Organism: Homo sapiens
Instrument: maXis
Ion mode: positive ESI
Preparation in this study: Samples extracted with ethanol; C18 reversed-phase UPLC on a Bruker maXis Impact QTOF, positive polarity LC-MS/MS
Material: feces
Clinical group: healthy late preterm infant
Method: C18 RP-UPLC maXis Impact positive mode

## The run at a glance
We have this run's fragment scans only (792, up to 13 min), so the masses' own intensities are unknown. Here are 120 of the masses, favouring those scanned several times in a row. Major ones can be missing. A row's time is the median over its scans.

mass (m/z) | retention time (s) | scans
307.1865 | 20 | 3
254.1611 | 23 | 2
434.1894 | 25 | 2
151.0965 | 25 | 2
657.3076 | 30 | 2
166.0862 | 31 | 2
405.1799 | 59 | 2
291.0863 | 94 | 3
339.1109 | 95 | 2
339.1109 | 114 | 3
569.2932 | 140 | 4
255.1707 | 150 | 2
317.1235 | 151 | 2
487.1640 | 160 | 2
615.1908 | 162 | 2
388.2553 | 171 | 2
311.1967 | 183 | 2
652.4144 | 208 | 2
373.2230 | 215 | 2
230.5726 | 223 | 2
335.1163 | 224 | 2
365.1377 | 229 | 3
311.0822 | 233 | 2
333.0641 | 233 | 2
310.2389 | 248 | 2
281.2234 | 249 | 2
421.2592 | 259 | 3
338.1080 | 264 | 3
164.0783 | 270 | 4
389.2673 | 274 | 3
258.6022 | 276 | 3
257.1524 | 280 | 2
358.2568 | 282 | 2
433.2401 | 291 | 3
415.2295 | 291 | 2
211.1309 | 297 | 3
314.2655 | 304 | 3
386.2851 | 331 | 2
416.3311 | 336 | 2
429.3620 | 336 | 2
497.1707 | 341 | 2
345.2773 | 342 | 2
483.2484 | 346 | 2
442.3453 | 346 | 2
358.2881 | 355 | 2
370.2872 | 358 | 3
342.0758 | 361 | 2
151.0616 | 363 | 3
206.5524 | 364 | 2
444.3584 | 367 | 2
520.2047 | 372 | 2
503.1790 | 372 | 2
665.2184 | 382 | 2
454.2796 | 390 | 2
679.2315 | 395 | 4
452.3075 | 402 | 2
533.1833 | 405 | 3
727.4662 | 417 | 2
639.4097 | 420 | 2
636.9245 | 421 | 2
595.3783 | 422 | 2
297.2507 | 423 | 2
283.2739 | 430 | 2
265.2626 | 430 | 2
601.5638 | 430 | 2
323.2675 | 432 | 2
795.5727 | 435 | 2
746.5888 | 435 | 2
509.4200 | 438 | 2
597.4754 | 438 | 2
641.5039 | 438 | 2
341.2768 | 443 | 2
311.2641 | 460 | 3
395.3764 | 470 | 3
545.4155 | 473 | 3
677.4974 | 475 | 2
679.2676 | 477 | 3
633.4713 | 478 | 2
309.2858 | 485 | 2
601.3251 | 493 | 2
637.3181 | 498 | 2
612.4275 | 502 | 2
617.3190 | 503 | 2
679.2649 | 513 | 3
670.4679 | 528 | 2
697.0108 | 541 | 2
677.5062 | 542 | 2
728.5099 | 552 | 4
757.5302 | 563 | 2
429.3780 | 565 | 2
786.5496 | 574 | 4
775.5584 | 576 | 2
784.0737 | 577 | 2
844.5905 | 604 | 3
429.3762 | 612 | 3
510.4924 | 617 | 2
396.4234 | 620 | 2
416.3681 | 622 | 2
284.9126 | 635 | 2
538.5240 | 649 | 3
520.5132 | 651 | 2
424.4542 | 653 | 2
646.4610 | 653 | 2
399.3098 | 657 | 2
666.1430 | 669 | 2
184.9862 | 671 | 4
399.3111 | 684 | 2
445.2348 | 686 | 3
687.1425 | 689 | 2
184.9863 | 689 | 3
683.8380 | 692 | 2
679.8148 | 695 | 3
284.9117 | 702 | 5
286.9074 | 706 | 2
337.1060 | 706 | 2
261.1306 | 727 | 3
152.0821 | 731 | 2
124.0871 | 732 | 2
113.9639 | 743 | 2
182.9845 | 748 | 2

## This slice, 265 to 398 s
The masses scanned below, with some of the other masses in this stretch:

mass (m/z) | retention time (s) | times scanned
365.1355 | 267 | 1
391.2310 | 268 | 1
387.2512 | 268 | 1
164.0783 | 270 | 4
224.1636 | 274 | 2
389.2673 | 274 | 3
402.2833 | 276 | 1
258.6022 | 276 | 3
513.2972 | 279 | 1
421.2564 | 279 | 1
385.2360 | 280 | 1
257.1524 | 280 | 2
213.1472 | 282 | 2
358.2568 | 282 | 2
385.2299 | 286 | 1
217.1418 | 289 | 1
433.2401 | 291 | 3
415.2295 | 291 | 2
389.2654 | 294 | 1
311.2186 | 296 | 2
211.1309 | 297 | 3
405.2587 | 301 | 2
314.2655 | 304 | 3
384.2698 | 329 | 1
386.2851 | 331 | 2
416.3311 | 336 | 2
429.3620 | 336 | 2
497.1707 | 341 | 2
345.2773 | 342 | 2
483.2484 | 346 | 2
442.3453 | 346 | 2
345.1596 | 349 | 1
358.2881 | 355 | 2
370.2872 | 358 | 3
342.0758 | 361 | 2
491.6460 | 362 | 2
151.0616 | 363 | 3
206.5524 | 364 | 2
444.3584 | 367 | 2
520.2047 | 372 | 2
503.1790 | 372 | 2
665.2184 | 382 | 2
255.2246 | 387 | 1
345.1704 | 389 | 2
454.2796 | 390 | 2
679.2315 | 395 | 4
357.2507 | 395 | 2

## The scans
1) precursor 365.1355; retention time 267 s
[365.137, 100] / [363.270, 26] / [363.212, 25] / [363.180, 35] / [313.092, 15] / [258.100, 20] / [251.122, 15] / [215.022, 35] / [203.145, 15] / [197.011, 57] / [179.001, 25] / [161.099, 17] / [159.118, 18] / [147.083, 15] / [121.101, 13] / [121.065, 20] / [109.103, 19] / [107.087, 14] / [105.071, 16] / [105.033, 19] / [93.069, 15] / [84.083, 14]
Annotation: The ion is C20H22NaO5+. This ion alone may not settle the call.

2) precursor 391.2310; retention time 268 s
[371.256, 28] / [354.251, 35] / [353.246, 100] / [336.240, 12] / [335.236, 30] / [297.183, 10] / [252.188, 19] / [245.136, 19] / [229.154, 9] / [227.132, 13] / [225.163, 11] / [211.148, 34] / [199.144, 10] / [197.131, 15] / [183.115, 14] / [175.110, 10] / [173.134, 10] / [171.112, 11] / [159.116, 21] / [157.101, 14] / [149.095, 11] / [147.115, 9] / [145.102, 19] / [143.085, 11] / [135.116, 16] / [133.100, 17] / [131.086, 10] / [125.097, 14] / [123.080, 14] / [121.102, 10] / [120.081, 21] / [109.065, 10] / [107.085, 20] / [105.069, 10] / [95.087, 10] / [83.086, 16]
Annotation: Fragments with one fitting formula: 131.086 C10H11+, 121.102 C9H13+, 95.087 C7H11+, 83.086 C6H11+.

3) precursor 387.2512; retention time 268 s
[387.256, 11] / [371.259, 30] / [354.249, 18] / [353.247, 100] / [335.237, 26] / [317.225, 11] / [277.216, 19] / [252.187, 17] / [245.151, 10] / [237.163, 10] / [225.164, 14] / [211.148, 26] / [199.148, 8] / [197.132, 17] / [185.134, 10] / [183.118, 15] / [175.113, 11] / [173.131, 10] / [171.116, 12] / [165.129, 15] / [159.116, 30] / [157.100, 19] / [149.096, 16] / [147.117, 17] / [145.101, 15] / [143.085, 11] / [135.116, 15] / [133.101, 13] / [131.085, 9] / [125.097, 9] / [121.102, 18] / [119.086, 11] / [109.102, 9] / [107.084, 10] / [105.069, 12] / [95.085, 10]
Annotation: The ion is C24H35O4+. Likely class: Steroids and steroid derivatives.
Peaks: 387.256 = C24H35O4+ precursor | 277.216 = C18H29O2+ | 237.163 = C18H21+ | 225.164 = C17H21+ | 211.148 = C16H19+ | 199.148 = C15H19+ | 197.132 = C15H17+ | 185.134 = C14H17+ | 183.118 = C14H15+ | 175.113 = C12H15O+ | 171.116 = C13H15+ | 165.129 = C11H17O+ | 159.116 = C12H15+ | 149.096 = C10H13O+ | 147.117 = C11H15+ | 145.101 = C11H13+ | 143.085 = C11H11+ | 135.116 = C10H15+ | 133.101 = C10H13+ | 131.085 = C10H11+ | 125.097 = C8H13O+ | 121.102 = C9H13+ | 119.086 = C9H11+ | 109.102 = C8H13+ | 105.069 = C8H9+ | 95.085 = C7H11+

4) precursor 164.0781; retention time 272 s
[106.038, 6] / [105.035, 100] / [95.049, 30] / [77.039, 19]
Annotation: The ion is C10H11O2+. The selected precursor is its M+1 isotope peak.

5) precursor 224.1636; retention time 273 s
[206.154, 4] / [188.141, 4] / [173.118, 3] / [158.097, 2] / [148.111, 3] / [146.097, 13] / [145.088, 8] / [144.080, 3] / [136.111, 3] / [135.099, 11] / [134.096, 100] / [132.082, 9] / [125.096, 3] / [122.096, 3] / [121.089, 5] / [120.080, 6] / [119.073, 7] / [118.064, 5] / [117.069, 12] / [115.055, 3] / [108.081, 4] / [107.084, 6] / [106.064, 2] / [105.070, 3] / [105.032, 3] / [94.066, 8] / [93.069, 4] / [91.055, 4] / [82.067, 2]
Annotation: Likely formula C13H21NO2 ([M+H]+, ion C13H22NO2+). This scan alone may not settle the call.
Peaks: 206.154 = C13H20NO+ | 146.097 = C10H12N+ | 134.096 = C9H12N+ | 120.080 = C8H10N+ | 118.064 = C8H8N+ | 117.069 = C9H9+ | 108.081 = C7H10N+ | 107.084 = C8H11+ | 94.066 = C6H8N+

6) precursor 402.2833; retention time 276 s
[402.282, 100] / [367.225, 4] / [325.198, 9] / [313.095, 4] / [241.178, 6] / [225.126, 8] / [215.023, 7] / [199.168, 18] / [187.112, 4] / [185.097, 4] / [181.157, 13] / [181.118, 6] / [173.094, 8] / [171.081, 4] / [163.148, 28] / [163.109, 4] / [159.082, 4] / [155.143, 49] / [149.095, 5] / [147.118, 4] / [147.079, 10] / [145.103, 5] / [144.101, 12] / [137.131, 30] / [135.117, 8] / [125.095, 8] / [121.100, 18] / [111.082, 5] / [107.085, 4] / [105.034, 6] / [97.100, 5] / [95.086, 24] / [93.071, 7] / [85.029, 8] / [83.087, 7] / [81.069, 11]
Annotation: Likely formula C21H39NO6 ([M+H]+, ion C21H40NO6+). This scan alone may not settle the call.
Peaks: 402.282 = C21H40NO6+ precursor | 241.178 = C14H25O3+ | 199.168 = C12H23O2+ | 187.112 = C13H15O+ | 185.097 = C13H13O+ | 181.157 = C12H21O+ | 171.081 = C12H11O+ | 163.148 = C12H19+ | 159.082 = C11H11O+ | 155.143 = C10H19O+ | 149.095 = C10H13O+ | 147.118 = C11H15+ | 147.079 = C10H11O+ | 144.101 = C7H14NO2+ | 135.117 = C10H15+ | 125.095 = C8H13O+ | 121.100 = C9H13+ | 111.082 = C7H11O+ | 107.085 = C8H11+ | 105.034 = C7H5O+ | 97.100 = C7H13+ | 95.086 = C7H11+ | 93.071 = C7H9+ | 85.029 = C4H5O2+ | 83.087 = C6H11+ | 81.069 = C6H9+

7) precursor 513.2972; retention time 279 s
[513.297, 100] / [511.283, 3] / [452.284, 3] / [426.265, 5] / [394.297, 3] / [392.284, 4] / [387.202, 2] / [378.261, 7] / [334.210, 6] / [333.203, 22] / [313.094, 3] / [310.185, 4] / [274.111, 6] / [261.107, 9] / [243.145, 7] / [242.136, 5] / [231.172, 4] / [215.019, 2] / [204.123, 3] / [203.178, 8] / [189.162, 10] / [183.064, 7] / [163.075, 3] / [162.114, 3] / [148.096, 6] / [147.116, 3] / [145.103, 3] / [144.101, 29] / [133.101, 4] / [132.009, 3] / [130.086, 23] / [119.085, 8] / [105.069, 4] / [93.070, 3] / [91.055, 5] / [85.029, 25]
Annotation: Best ion formula, uncertain: C26H45N2O6S+.
Structure candidates for C26H44N2O6S [M+H]+, most likely first: CCCCCCCC=CC=CC=CC(CC(=O)OC(CC(=O)[O-])C[N+](C)(C)C)SCC(N)C(=O)O (in silico) 15% | something else 85%
Peaks: 513.297 = C26H45N2O6S+ precursor | 452.284 = C25H42NO4S+ | 387.202 = C23H31O3S+ | 310.185 = C17H28NO2S+ | 274.111 = C12H20NO4S+ | 231.172 = C11H23N2O3+ | 204.123 = C9H18NO4+ | 203.178 = C10H23N2O2+ | 189.162 = C14H21+ | 163.075 = C10H11O2+ | 162.114 = C7H16NO3+ | 148.096 = C6H14NO3+ | 147.116 = C11H15+ | 144.101 = C7H14NO2+ | 133.101 = C10H13+ | 130.086 = C6H12NO2+ | 119.085 = C9H11+ | 105.069 = C8H9+ | 93.070 = C7H9+ | 91.055 = C7H7+ | 85.029 = C4H5O2+

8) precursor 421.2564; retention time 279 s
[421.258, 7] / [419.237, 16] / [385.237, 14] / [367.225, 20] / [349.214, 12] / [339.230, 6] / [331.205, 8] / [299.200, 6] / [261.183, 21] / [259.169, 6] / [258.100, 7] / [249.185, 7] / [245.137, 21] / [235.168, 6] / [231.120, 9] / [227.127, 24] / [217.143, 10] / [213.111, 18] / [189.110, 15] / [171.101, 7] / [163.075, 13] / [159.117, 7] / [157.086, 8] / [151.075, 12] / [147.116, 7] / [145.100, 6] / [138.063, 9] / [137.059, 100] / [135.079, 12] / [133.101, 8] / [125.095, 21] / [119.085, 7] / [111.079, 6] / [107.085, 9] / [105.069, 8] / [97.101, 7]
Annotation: Neutral losses: 2 H2O to 385.237, 3 H2O to 367.225. Fragments with one fitting formula: 97.101 C7H13+. Candidate ion formulas, none certain: C22H38NaO6+, score 0.09.

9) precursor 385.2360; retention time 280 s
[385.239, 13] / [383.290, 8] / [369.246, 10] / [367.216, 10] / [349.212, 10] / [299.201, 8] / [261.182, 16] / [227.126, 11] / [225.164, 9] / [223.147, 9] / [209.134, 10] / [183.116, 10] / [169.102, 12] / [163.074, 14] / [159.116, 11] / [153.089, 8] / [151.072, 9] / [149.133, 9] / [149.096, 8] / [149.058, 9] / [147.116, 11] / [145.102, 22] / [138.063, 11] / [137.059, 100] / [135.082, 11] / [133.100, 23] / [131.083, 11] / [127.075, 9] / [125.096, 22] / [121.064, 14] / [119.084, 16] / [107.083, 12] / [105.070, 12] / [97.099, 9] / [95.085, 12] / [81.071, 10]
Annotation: Fragments with one fitting formula: 169.102 C13H13+, 145.102 C11H13+, 105.070 C8H9+, 81.071 C6H9+. Candidate ion formulas, none certain: C22H34NaO4+, score 0.12.

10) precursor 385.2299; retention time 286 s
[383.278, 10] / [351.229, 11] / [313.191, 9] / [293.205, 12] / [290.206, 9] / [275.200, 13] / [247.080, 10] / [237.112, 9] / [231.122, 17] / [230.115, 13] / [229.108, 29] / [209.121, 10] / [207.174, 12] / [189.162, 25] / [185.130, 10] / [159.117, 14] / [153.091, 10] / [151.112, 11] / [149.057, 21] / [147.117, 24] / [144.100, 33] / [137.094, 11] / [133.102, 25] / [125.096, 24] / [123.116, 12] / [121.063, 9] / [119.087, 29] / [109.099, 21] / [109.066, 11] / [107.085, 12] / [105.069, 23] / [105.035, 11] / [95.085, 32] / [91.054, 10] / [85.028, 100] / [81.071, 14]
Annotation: Fragments with one fitting formula: 133.102 C10H13+, 119.087 C9H11+, 81.071 C6H9+.

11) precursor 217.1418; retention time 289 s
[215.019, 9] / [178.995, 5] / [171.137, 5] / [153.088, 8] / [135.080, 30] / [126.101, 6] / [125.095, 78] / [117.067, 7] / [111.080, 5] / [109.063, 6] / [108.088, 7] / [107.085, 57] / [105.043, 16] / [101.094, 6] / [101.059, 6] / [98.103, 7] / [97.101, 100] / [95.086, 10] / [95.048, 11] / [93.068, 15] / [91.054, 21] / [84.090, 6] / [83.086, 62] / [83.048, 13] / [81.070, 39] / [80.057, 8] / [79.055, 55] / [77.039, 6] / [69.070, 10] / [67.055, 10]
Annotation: Tentatively the lipid MG 8:0;O (C11H22O5, [M+H-H2O]+).
Peaks: 171.137 = C10H19O2+ | 135.080 = C9H11O+ | 125.095 = C8H13O+ | 111.080 = C7H11O+ | 107.085 = C8H11+ | 101.059 = C5H9O2+ | 97.101 = C7H13+ | 95.086 = C7H11+ | 95.048 = C6H7O+ | 91.054 = C7H7+ | 83.086 = C6H11+ | 83.048 = C5H7O+ | 81.070 = C6H9+ | 79.055 = C6H7+ | 77.039 = C6H5+ | 69.070 = C5H9+ | 67.055 = C5H7+

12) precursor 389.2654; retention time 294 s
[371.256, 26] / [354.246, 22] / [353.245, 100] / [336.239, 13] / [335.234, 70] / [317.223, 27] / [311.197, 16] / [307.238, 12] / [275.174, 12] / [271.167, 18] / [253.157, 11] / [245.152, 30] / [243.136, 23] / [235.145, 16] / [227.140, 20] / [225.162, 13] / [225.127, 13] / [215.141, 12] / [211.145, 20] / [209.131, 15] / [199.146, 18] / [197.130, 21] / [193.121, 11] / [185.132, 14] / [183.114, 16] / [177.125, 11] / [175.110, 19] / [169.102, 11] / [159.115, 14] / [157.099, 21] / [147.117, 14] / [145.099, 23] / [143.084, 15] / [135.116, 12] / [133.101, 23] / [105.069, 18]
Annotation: [M+H-2H2O]+, C24H40O6, CC(CCC(=O)O)C1CCC2C3C(O)C(O)C4CC(O)CCC4(C)C3CC(O)C12C, 3alpha,6beta,7beta,12alpha-Tetrahydroxy-5beta-cholan-24-oic Acid [level 2] Stereochemistry is not determined. Class: Lipids and lipid-like molecules / Steroids and steroid derivatives.
Peaks: 371.256 = C24H35O3+ | 353.245 = C24H33O2+ | 335.234 = C24H31O+ | 271.167 = C18H23O2+ | 245.152 = C16H21O2+ | 185.132 = C14H17+ | 169.102 = C13H13+ | 147.117 = C11H15+ | 135.116 = C10H15+ | 133.101 = C10H13+

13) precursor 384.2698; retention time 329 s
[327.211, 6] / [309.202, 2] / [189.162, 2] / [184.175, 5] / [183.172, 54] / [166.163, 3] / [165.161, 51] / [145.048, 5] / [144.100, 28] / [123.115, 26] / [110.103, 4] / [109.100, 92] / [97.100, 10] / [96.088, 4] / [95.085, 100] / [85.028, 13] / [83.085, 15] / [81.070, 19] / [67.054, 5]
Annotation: Fragments with one fitting formula: 97.100 C7H13+, 83.085 C6H11+.

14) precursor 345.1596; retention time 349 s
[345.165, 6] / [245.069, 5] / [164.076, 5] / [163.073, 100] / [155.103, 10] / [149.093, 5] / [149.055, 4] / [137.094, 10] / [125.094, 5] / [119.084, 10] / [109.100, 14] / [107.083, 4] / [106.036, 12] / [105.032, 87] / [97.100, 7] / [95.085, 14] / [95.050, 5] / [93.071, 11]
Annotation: Fragments with one fitting formula: 97.100 C7H13+, 93.071 C7H9+.

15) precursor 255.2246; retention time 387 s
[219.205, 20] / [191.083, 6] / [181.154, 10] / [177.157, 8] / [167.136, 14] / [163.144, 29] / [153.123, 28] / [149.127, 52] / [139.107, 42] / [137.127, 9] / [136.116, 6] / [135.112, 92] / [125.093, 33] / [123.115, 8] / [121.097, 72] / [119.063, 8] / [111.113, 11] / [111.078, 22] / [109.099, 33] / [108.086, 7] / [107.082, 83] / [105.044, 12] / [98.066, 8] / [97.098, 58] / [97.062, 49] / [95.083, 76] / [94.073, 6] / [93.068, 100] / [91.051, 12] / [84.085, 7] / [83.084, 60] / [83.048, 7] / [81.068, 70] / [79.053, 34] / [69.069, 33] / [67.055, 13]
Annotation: Neutral losses: 2 H2O to 219.205.

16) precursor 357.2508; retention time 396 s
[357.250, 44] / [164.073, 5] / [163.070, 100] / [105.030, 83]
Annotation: Candidate ion formulas, none certain: C17H33N4O4+, score 0.21.

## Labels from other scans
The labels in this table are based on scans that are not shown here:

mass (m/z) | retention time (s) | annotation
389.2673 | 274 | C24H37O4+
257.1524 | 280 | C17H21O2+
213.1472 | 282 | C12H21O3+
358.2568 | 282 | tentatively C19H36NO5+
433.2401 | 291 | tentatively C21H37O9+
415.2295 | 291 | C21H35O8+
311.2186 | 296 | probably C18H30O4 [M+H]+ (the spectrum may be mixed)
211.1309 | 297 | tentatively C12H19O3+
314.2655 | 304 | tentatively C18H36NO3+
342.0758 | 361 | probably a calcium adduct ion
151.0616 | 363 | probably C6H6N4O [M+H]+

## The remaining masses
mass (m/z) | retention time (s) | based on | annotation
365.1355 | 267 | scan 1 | probably C20H22NaO5+
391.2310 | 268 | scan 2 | not assigned
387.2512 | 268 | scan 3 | C24H35O4+
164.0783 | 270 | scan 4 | perhaps an isotope peak of C10H11O2+
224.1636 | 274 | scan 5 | probably C13H21NO2 [M+H]+
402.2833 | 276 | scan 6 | probably C21H39NO6 [M+H]+
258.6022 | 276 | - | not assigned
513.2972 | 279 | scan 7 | tentatively C26H45N2O6S+
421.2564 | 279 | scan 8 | not assigned
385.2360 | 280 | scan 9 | not assigned
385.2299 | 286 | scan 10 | not assigned
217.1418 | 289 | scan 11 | tentatively MG 8:0;O, C11H22O5 [M+H-H2O]+
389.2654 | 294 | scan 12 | putatively 3alpha,6beta,7beta,12alpha-Tetrahydroxy-5beta-cholan-24-oic Acid, C24H40O6 [M+H-2H2O]+
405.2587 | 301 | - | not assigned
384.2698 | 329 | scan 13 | not assigned
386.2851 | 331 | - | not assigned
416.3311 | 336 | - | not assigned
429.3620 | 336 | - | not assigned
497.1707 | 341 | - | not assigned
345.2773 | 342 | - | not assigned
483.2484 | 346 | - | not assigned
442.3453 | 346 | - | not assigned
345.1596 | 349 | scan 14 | not assigned
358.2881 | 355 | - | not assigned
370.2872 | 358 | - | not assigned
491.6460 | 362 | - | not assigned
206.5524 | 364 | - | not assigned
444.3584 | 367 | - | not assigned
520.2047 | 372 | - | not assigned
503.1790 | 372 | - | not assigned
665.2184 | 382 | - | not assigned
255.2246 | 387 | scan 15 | not assigned
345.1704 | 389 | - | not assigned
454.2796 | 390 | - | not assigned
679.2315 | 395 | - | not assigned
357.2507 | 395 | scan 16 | not assigned